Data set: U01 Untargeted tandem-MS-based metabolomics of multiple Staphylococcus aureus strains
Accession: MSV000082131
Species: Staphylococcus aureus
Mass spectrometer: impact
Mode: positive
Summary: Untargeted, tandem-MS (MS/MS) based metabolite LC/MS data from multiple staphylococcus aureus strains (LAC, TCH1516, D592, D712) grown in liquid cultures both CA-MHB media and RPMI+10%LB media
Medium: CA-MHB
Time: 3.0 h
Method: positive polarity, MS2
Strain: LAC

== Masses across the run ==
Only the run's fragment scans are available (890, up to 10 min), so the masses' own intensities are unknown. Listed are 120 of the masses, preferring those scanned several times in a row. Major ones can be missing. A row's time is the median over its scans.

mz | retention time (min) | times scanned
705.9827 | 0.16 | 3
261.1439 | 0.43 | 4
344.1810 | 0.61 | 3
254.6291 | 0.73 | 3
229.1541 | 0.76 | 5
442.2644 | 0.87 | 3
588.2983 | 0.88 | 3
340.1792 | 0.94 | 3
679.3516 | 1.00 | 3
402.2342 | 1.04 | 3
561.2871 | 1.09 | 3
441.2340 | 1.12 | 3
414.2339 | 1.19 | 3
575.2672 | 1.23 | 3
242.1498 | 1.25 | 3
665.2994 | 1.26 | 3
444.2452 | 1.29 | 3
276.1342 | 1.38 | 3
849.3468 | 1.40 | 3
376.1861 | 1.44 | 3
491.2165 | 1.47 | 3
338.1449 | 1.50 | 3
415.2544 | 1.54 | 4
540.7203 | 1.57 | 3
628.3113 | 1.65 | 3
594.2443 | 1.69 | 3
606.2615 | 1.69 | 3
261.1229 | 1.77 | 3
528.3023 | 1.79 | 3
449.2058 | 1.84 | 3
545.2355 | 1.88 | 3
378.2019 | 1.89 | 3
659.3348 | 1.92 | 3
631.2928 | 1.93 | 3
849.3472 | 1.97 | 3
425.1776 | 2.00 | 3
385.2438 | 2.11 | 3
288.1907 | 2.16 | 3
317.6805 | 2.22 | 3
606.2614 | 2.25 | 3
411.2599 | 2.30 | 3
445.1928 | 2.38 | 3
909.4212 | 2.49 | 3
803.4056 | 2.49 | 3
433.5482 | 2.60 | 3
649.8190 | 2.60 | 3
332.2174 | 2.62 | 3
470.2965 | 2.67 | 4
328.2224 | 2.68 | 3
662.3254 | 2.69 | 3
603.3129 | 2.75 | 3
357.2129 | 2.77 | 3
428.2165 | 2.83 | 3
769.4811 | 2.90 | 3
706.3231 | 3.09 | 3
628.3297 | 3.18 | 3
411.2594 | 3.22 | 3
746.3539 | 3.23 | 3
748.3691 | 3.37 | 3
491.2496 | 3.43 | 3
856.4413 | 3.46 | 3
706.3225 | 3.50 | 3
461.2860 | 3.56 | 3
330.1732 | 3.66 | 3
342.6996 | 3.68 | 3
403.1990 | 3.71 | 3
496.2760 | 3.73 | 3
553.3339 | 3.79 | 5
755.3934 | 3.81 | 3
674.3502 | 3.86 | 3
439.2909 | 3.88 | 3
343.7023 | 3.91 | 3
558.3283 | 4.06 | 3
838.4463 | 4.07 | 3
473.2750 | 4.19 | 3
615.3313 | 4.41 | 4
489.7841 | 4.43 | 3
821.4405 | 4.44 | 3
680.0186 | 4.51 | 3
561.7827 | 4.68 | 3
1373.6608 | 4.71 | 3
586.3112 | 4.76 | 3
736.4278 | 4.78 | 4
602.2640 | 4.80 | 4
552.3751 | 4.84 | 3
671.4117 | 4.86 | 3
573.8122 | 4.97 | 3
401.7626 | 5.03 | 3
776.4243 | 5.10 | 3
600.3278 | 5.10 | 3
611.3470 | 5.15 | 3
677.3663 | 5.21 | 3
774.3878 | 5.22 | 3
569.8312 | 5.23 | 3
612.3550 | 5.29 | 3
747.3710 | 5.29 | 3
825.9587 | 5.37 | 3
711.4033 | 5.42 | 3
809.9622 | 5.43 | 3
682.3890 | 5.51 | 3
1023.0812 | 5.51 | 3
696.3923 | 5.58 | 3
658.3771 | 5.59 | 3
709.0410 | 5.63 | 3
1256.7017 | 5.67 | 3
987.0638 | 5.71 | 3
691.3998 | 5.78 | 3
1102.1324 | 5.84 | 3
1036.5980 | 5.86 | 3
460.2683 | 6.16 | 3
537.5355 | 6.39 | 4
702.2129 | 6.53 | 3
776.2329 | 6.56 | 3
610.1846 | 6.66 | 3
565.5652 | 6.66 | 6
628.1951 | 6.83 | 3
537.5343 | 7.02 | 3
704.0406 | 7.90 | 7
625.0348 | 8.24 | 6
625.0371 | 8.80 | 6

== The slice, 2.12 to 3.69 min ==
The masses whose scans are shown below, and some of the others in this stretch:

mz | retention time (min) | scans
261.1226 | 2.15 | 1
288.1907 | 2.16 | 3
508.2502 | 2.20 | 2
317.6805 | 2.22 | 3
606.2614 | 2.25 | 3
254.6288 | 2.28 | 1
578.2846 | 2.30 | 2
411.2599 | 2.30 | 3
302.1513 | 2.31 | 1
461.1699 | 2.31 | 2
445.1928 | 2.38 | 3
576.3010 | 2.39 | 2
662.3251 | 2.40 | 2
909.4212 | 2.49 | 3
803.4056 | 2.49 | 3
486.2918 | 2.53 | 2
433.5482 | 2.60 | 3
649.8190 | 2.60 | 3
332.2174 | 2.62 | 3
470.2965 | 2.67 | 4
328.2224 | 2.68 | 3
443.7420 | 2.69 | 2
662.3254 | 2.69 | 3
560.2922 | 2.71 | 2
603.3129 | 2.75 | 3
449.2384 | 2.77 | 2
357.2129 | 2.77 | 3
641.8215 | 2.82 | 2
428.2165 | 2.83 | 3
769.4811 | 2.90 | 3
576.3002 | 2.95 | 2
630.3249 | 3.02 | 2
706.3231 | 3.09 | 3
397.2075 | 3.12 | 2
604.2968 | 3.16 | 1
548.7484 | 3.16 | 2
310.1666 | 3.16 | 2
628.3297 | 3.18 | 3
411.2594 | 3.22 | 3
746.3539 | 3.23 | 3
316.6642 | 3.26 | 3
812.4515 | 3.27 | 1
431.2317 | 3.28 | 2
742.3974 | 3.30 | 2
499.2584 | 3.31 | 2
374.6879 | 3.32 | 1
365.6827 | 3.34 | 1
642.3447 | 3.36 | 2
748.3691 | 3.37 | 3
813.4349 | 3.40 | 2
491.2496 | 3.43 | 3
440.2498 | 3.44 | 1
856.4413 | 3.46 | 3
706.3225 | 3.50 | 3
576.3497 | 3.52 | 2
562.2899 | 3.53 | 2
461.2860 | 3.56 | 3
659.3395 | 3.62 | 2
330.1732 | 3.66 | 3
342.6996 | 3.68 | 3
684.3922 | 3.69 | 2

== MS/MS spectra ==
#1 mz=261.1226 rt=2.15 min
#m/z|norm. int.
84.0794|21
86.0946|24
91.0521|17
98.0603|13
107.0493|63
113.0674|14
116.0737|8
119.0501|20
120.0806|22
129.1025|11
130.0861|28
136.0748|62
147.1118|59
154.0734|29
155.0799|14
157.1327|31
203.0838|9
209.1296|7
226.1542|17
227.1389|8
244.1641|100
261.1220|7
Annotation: Composition C14H17N2O3+; not identified further. Confidence 1.00.
Peaks:
  261.1220 C14H17N2O3+ (precursor)
  155.0799 C7H11N2O2+ (loss of C7H6O)
  136.0748 C8H10NO+ (loss of C6H7NO2)
  130.0861 C6H12NO2+ (loss of C8H5NO)
  129.1025 C6H13N2O+ (loss of C8H4O2)
  120.0806 C8H10N+ (loss of C6H7NO3)
  107.0493 C7H7O+ (loss of C7H10N2O2)
  98.0603 C5H8NO+ (loss of C9H9NO2)
  86.0946 C5H12N+ (loss of C9H5NO3)
  84.0794 C5H10N+ (loss of C9H7NO3)

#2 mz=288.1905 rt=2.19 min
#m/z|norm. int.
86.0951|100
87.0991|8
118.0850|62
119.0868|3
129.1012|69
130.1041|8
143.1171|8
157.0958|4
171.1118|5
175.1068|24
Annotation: Tentatively Ile-Gly-Val, CCC(C)C(N)C(=O)NCC(=O)NC(C(=O)O)C(C)C or a related isomer (C13H25N3O4, [M+H]+). Confidence 0.54. Class: Polypeptides.
Peaks:
  175.1068 C7H15N2O3+ (loss of C6H11NO)
  171.1118 C8H15N2O2+ (loss of C5H11NO2)
  157.0958 C7H13N2O2+ (loss of C6H13NO2)
  143.1171 C7H15N2O+ (loss of C6H11NO3)
  129.1012 C6H13N2O+ (loss of C7H13NO3)
  118.0850 C5H12NO2+ (loss of C8H14N2O2)
  86.0951 C5H12N+

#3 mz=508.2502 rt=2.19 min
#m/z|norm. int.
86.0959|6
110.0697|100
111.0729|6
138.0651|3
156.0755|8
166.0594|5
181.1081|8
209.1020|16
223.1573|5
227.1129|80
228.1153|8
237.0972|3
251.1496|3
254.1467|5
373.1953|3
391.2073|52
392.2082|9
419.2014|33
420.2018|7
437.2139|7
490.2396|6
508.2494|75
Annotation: Likely formula C22H33N7O7 ([M+H]+, ion C22H34N7O7+). Confidence 0.88. Class: Polypeptides.
Peaks:
  508.2494 C22H34N7O7+ (precursor)
  490.2396 C22H32N7O6+ (loss of H2O)
  437.2139 C19H29N6O6+ (loss of C3H5NO)
  419.2014 C19H27N6O5+ (loss of C3H7NO2)
  391.2073 C18H27N6O4+ (loss of C4H7NO3)
  181.1081 C8H13N4O+
  166.0594 C7H8N3O2+
  156.0755 C6H10N3O2+
  110.0697 C5H8N3+
  86.0959 C5H12N+
Chance of each structure for C22H33N7O7 [M+H]+:
  CC(C)CC(NC(=O)CNC(=O)C1CCC(=O)N1)C(=O)NC(Cc1cnc[nH]1)C(=O)NC(C)C(=O)O (in silico), p=12%
  CCC(C)C(NC(=O)CNC(=O)C1CCC(=O)N1)C(=O)NC(Cc1cnc[nH]1)C(=O)NC(C)C(=O)O (in silico), p=7%
  other, p=81%

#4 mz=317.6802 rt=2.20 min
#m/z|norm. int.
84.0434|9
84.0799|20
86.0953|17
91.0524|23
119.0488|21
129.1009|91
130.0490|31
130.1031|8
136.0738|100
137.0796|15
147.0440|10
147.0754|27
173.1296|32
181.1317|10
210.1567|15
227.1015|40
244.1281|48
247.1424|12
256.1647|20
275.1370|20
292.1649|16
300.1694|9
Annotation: Fragments with one fitting formula: 86.0953 C5H12N+, 84.0799 C5H10N+.

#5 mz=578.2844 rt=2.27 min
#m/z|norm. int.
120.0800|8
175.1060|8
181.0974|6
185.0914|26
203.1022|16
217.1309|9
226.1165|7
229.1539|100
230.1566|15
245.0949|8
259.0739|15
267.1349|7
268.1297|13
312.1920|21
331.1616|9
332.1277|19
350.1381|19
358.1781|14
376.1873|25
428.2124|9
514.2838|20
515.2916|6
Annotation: Likely formula C24H43N5O9S ([M+H]+, ion C24H44N5O9S+). Confidence 0.87.
Peaks:
  350.1381 C13H24N3O6S+
  332.1277 C13H22N3O5S+
  229.1539 C11H21N2O3+
  226.1165 C10H16N3O3+
  203.1022 C8H15N2O4+
  185.0914 C8H13N2O3+
  181.0974 C9H13N2O2+
  175.1060 C7H15N2O3+
  120.0800 C8H10N+

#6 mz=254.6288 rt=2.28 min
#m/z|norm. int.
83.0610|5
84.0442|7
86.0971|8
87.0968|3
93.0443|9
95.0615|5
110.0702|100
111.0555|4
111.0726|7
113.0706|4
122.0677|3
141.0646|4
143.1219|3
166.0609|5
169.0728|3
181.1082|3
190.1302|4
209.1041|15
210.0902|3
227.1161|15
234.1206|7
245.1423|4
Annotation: Not annotated.

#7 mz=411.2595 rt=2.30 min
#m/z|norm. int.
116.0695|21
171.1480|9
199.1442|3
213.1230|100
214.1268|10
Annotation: Likely CC(C)C(N)C(=O)NC(C(=O)N1CCCC1C(=O)N1CCCC1C(=O)O)C(C)C or a close isomer (C20H34N4O5, [M+H]+). Confidence 0.78. Class: Polypeptides.
Peaks:
  213.1230 C10H17N2O3+ (loss of C10H18N2O2)
  171.1480 C9H19N2O+
  116.0695 C5H10NO2+

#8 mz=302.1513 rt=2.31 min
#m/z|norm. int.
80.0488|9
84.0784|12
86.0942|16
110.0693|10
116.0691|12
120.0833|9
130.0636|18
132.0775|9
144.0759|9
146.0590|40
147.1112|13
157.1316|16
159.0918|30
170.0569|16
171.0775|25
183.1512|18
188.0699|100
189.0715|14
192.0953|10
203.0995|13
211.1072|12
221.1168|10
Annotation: Tentative composition C16H20N3O3+. A better scan would help confirm this. Confidence 0.70.
Peaks:
  221.1168 C13H17O3+ (loss of C3H3N3)
  211.1072 C10H15N2O3+ (loss of C6H5N)
  188.0699 C11H10NO2+ (loss of C5H10N2O)
  159.0918 C10H11N2+ (loss of C6H9NO3)
  147.1112 C6H15N2O2+ (loss of C10H5NO)
  146.0590 C9H8NO+ (loss of C7H12N2O2)
  144.0759 C5H10N3O2+ (loss of C11H10O)
  130.0636 C9H8N+ (loss of C7H12N2O3)
  116.0691 C5H10NO2+ (loss of C11H10N2O)
  80.0488 C5H6N+
Chance of each structure for C16H19N3O3 [M+H]+:
  prolyltryptophan, O=C(O)C(Cc1c[nH]c2ccccc12)NC(=O)C1CCCN1, p=13%
  other, p=87%

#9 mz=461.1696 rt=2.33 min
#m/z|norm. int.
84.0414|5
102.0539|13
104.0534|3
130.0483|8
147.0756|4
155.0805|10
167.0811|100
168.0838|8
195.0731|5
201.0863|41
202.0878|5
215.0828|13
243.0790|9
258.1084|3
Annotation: Tentative composition C18H29N4O8S+. Confidence 0.85.
Peaks:
  201.0863 C8H13N2O4+
  167.0811 C8H11N2O2+
  155.0805 C7H11N2O2+
  130.0483 C5H8NO3+
  102.0539 C4H8NO2+

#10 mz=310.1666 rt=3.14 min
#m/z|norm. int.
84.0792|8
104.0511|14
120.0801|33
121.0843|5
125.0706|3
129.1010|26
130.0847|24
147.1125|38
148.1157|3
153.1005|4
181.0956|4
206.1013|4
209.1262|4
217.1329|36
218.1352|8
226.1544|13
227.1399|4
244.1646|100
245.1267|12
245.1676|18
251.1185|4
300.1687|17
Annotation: Fragments with one fitting formula: 120.0801 C8H10N+, 84.0792 C5H10N+.

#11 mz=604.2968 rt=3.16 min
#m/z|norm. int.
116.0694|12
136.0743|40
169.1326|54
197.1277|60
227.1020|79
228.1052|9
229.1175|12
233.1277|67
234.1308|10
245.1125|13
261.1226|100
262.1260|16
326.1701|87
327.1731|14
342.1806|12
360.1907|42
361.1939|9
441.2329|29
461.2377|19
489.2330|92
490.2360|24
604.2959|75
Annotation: Likely beta-casochemotide-1, CC(C)C(NC(=O)C1CCCN1C(=O)C(N)Cc1ccc(O)cc1)C(=O)NC(CCC(=O)O)C(=O)N1CCCC1C(=O)O or a close isomer (C29H41N5O9, [M+H]+). Confidence 0.74. Class: Polypeptides.
Peaks:
  604.2959 C29H42N5O9+ (precursor)
  489.2330 C24H33N4O7+ (loss of C5H9NO2)
  360.1907 C19H26N3O4+
  342.1806 C19H24N3O3+
  326.1701 C15H24N3O5+
  261.1226 C14H17N2O3+
  245.1125 C10H17N2O5+
  233.1277 C13H17N2O2+
  229.1175 C10H17N2O4+
  227.1020 C10H15N2O4+
  197.1277 C10H17N2O2+
  169.1326 C9H17N2O+
  136.0743 C8H10NO+
  116.0694 C5H10NO2+

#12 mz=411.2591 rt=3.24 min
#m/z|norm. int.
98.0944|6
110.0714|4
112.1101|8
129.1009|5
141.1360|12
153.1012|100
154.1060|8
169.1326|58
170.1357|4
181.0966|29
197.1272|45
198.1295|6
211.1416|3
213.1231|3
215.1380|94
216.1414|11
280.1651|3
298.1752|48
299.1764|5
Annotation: Likely formula C20H34N4O5 ([M+H]+, ion C20H35N4O5+). Confidence 0.87.
Peaks:
  298.1752 C14H24N3O4+ (loss of C6H11NO)
  215.1380 C10H19N2O3+ (loss of C10H16N2O2)
  197.1272 C10H17N2O2+
  181.0966 C9H13N2O2+
  169.1326 C9H17N2O+
  153.1012 C8H13N2O+
  129.1009 C6H13N2O+
  112.1101 C7H14N+
  110.0714 C5H8N3+

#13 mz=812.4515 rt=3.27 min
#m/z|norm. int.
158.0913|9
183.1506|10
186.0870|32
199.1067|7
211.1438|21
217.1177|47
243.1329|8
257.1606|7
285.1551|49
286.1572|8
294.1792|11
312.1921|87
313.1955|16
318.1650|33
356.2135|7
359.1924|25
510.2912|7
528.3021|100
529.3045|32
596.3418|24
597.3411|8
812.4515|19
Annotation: Likely formula C36H61N9O12 ([M+H]+, ion C36H62N9O12+). Confidence 0.80.
Peaks:
  812.4515 C36H62N9O12+ (precursor)
  257.1606 C11H21N4O3+
  211.1438 C11H19N2O2+
  199.1067 C9H15N2O3+
  186.0870 C7H12N3O3+
  158.0913 C6H12N3O2+

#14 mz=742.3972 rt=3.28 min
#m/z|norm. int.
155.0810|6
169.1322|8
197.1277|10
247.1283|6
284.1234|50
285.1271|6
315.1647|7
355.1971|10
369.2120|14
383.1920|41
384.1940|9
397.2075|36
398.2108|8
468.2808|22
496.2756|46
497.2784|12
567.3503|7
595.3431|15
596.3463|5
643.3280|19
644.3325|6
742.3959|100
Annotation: Tentatively CCC(C)C(NC(=O)C(CCC(=O)O)NC(=O)CNC(=O)C1CCCN1C(=O)C(N)C(C)C)C(=O)NC(C(=O)NC(CCC(=O)O)C(=O)O)C(C)C or a related isomer (C33H55N7O12, [M+H]+). Confidence 0.62.
Peaks:
  742.3959 C33H56N7O12+ (precursor)
  643.3280 C28H47N6O11+ (loss of C5H9NO)
  197.1277 C10H17N2O2+
  169.1322 C9H17N2O+
  155.0810 C7H11N2O2+

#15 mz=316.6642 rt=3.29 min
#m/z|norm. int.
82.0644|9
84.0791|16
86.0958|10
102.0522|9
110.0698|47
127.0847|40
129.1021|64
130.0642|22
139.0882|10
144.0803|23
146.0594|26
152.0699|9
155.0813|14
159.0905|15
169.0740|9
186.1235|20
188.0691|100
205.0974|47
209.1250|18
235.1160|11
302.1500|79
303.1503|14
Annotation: Fragments with one fitting formula: 86.0958 C5H12N+, 84.0791 C5H10N+.

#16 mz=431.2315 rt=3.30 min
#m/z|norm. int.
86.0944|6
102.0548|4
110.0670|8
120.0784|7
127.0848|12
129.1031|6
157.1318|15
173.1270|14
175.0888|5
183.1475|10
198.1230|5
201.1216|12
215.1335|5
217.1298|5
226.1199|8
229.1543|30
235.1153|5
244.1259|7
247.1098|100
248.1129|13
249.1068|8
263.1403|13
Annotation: Likely formula C19H34N4O5S ([M+H]+, ion C19H35N4O5S+). Confidence 0.91. Class: Polypeptides.
Peaks:
  263.1403 C11H23N2O3S+ (loss of C8H12N2O2)
  247.1098 C10H19N2O3S+ (loss of C9H16N2O2)
  229.1543 C11H21N2O3+
  201.1216 C9H17N2O3+
  198.1230 C9H16N3O2+
  183.1475 C10H19N2O+
  175.0888 C7H15N2OS+
  173.1270 C8H17N2O2+
  157.1318 C8H17N2O+
  127.0848 C6H11N2O+
  102.0548 C4H8NO2+
Chance of each structure for C19H34N4O5S [M+H]+:
  CCC(C)C(NC(=O)C(C)N)C(=O)N1CCCC1C(=O)NC(CCSC)C(=O)O, p=18%
  CSCCC(NC(=O)C1CCCN1C(=O)C(CC(C)C)NC(=O)C(C)N)C(=O)O, p=8%
  other, p=74%

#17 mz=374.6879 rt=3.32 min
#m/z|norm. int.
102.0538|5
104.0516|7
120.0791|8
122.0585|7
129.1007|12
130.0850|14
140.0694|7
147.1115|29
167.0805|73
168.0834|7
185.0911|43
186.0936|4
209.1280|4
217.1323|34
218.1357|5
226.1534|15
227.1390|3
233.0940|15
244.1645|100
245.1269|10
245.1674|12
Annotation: Fragments with one fitting formula: 147.1115 C6H15N2O2+, 102.0538 C4H8NO2+.

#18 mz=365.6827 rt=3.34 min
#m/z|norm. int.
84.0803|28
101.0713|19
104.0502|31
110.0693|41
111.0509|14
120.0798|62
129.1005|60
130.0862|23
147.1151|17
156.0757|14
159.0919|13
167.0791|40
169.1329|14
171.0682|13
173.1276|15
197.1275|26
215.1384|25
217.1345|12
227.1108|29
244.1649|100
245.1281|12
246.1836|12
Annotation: Fragments with one fitting formula: 101.0713 C4H9N2O+, 84.0803 C5H10N+.

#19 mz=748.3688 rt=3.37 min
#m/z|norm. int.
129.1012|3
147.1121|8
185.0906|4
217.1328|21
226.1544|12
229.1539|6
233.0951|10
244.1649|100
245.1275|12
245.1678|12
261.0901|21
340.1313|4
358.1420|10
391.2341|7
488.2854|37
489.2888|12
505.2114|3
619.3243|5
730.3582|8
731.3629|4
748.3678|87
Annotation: Likely CSCCC(NC(=O)C(N)CCC(=O)O)C(=O)N1CCCC1C(=O)NC(Cc1ccccc1)C(=O)N1CCCC1C(=O)NC(CCCCN)C(=O)O or a close isomer (C35H53N7O9S, [M+H]+). Confidence 0.76. Class: Polypeptides.
Peaks:
  748.3678 C35H54N7O9S+ (precursor)
  730.3582 C35H52N7O8S+ (loss of H2O)
  619.3243 C30H47N6O6S+ (loss of C5H7NO3)
  245.1275 C14H17N2O2+
  244.1649 C11H22N3O3+
  229.1539 C11H21N2O3+
  226.1544 C11H20N3O2+
  217.1328 C13H17N2O+
  185.0906 C8H13N2O3+
  147.1121 C6H15N2O2+

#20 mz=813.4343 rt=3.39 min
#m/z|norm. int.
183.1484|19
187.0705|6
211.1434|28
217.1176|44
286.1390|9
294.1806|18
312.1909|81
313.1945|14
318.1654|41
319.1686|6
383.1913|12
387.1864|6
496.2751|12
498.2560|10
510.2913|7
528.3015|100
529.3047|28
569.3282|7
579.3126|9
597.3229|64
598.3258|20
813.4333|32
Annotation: Likely formula C36H60N8O13 ([M+H]+, ion C36H61N8O13+). Confidence 0.81.
Peaks:
  813.4333 C36H61N8O13+ (precursor)
  294.1806 C15H24N3O3+
  211.1434 C11H19N2O2+
  183.1484 C10H19N2O+

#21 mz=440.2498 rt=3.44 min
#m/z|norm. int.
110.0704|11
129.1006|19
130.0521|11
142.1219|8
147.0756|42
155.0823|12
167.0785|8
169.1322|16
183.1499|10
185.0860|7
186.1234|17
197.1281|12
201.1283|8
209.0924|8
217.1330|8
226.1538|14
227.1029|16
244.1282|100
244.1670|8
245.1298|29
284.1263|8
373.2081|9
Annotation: Likely formula C20H33N5O6 ([M+H]+, ion C20H34N5O6+). A better scan would help confirm this. Confidence 0.89.
Peaks:
  373.2081 C16H29N4O6+ (loss of C4H5N)
  284.1263 C17H18NO3+
  244.1282 C10H18N3O4+ (loss of C10H16N2O2)
  227.1029 C10H15N2O4+
  226.1538 C11H20N3O2+
  217.1330 C13H17N2O+
  209.0924 C10H13N2O3+
  197.1281 C10H17N2O2+
  186.1234 C8H16N3O2+
  169.1322 C9H17N2O+
  147.0756 C5H11N2O3+
  142.1219 C8H16NO+
  110.0704 C5H8N3+
Chance of each structure for C20H33N5O6 [M+H]+:
  CC(C)C(NC(=O)C1CCCN1)C(=O)N1CCCC1C(=O)NC(CCC(N)=O)C(=O)O (in silico), p=13%
  other, p=87%

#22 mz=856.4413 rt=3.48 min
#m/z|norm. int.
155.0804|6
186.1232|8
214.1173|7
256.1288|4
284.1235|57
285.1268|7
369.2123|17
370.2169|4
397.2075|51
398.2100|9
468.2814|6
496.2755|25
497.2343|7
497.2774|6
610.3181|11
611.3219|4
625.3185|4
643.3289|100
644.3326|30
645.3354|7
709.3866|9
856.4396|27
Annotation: Likely formula C37H61N9O14 ([M+H]+, ion C37H62N9O14+). Confidence 0.85. Class: Carboxylic acids and derivatives.
Peaks:
  856.4396 C37H62N9O14+ (precursor)
  214.1173 C9H16N3O3+
  186.1232 C8H16N3O2+
  155.0804 C7H11N2O2+
Chance of each structure for C37H61N9O14 [M+H]+:
  CCC(C)C(NC(=O)C(CCC(=O)O)NC(=O)CNC(=O)C1CCCN1C(=O)C(NC(=O)C(N)CC(N)=O)C(C)C)C(=O)NC(C(=O)NC(CCC(=O)O)C(=O)O)C(C)C (in silico), p=7%
  CC(C)CC(NC(=O)C(CCC(=O)O)NC(=O)CNC(=O)C1CCCN1C(=O)C(NC(=O)C(N)CC(N)=O)C(C)C)C(=O)NC(C(=O)NC(CCC(=O)O)C(=O)O)C(C)C (in silico), p=4%
  other, p=89%

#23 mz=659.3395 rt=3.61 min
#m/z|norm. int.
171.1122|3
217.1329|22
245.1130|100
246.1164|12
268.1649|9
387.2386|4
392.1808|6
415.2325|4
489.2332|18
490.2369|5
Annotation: Likely CC(NC(=O)C(N)C(C)C)C(=O)N1CCCC1C(=O)NC(Cc1ccccc1)C(=O)N1CCCC1C(=O)NC(CCC(=O)O)C(=O)O or a close isomer (C32H46N6O9, [M+H]+). Confidence 0.80. Class: Carboxylic acids and derivatives.
Peaks:
  268.1649 C13H22N3O3+
  217.1329 C13H17N2O+

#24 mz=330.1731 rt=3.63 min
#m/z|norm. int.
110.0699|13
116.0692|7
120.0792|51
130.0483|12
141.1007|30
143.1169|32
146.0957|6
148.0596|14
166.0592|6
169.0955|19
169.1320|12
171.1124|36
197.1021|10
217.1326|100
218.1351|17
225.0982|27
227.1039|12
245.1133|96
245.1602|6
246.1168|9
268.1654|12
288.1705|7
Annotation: Fragments with one fitting formula: 146.0957 C10H12N+, 116.0692 C5H10NO2+.

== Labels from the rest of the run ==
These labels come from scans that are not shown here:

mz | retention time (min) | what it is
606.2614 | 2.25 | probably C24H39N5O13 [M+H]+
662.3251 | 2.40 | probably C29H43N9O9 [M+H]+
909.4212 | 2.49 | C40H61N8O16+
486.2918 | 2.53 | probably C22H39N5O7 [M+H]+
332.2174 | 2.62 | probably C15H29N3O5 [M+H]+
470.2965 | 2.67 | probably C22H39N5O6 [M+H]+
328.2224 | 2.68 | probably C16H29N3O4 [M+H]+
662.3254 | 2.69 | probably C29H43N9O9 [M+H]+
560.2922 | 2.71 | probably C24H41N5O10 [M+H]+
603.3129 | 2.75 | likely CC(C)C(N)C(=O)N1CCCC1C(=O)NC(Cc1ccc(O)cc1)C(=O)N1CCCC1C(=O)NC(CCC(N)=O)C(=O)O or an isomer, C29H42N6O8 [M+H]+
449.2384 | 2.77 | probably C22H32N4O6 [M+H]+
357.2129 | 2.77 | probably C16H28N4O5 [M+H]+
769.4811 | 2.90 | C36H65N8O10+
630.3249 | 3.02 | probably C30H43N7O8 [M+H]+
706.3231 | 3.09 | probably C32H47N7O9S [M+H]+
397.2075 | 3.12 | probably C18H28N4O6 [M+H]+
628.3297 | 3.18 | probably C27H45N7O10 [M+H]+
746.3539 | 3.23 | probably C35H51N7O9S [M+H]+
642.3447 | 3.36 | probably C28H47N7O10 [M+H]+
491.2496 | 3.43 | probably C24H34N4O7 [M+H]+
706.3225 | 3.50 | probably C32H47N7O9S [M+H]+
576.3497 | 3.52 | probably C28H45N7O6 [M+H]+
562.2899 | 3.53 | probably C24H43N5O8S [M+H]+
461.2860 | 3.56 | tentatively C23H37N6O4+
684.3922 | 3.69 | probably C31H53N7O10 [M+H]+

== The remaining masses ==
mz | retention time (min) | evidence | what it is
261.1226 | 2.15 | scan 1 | C14H17N2O3+
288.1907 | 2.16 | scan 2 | tentatively Ile-Gly-Val or an isomer, C13H25N3O4 [M+H]+
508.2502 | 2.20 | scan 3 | probably C22H33N7O7 [M+H]+
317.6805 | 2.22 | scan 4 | not assigned
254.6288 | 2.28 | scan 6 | not assigned
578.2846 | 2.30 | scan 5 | probably C24H43N5O9S [M+H]+
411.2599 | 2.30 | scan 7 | likely CC(C)C(N)C(=O)NC(C(=O)N1CCCC1C(=O)N1CCCC1C(=O)O)C(C)C or an isomer, C20H34N4O5 [M+H]+
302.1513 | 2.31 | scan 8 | tentatively C16H20N3O3+
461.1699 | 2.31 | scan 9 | tentatively C18H29N4O8S+
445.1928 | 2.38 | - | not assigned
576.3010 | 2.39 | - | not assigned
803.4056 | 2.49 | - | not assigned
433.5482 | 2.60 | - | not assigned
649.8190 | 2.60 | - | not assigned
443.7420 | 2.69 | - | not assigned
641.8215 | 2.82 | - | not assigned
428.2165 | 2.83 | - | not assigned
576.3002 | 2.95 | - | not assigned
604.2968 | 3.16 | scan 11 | likely beta-casochemotide-1 or an isomer, C29H41N5O9 [M+H]+
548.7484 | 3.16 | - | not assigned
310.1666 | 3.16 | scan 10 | not assigned
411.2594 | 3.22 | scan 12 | probably C20H34N4O5 [M+H]+
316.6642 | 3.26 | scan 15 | not assigned
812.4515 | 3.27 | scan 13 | probably C36H61N9O12 [M+H]+
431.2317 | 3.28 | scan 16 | probably C19H34N4O5S [M+H]+
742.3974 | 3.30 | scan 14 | tentatively CCC(C)C(NC(=O)C(CCC(=O)O)NC(=O)CNC(=O)C1CCCN1C(=O)C(N)C(C)C)C(=O)NC(C(=O)NC(CCC(=O)O)C(=O)O)C(C)C or an isomer, C33H55N7O12 [M+H]+
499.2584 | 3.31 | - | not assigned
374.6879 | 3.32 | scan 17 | not assigned
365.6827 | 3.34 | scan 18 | not assigned
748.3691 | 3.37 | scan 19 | likely CSCCC(NC(=O)C(N)CCC(=O)O)C(=O)N1CCCC1C(=O)NC(Cc1ccccc1)C(=O)N1CCCC1C(=O)NC(CCCCN)C(=O)O or an isomer, C35H53N7O9S [M+H]+
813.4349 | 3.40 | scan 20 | probably C36H60N8O13 [M+H]+
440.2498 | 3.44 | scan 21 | probably C20H33N5O6 [M+H]+
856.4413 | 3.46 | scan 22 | probably C37H61N9O14 [M+H]+
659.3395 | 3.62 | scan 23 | likely CC(NC(=O)C(N)C(C)C)C(=O)N1CCCC1C(=O)NC(Cc1ccccc1)C(=O)N1CCCC1C(=O)NC(CCC(=O)O)C(=O)O or an isomer, C32H46N6O9 [M+H]+
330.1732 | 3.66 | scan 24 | not assigned
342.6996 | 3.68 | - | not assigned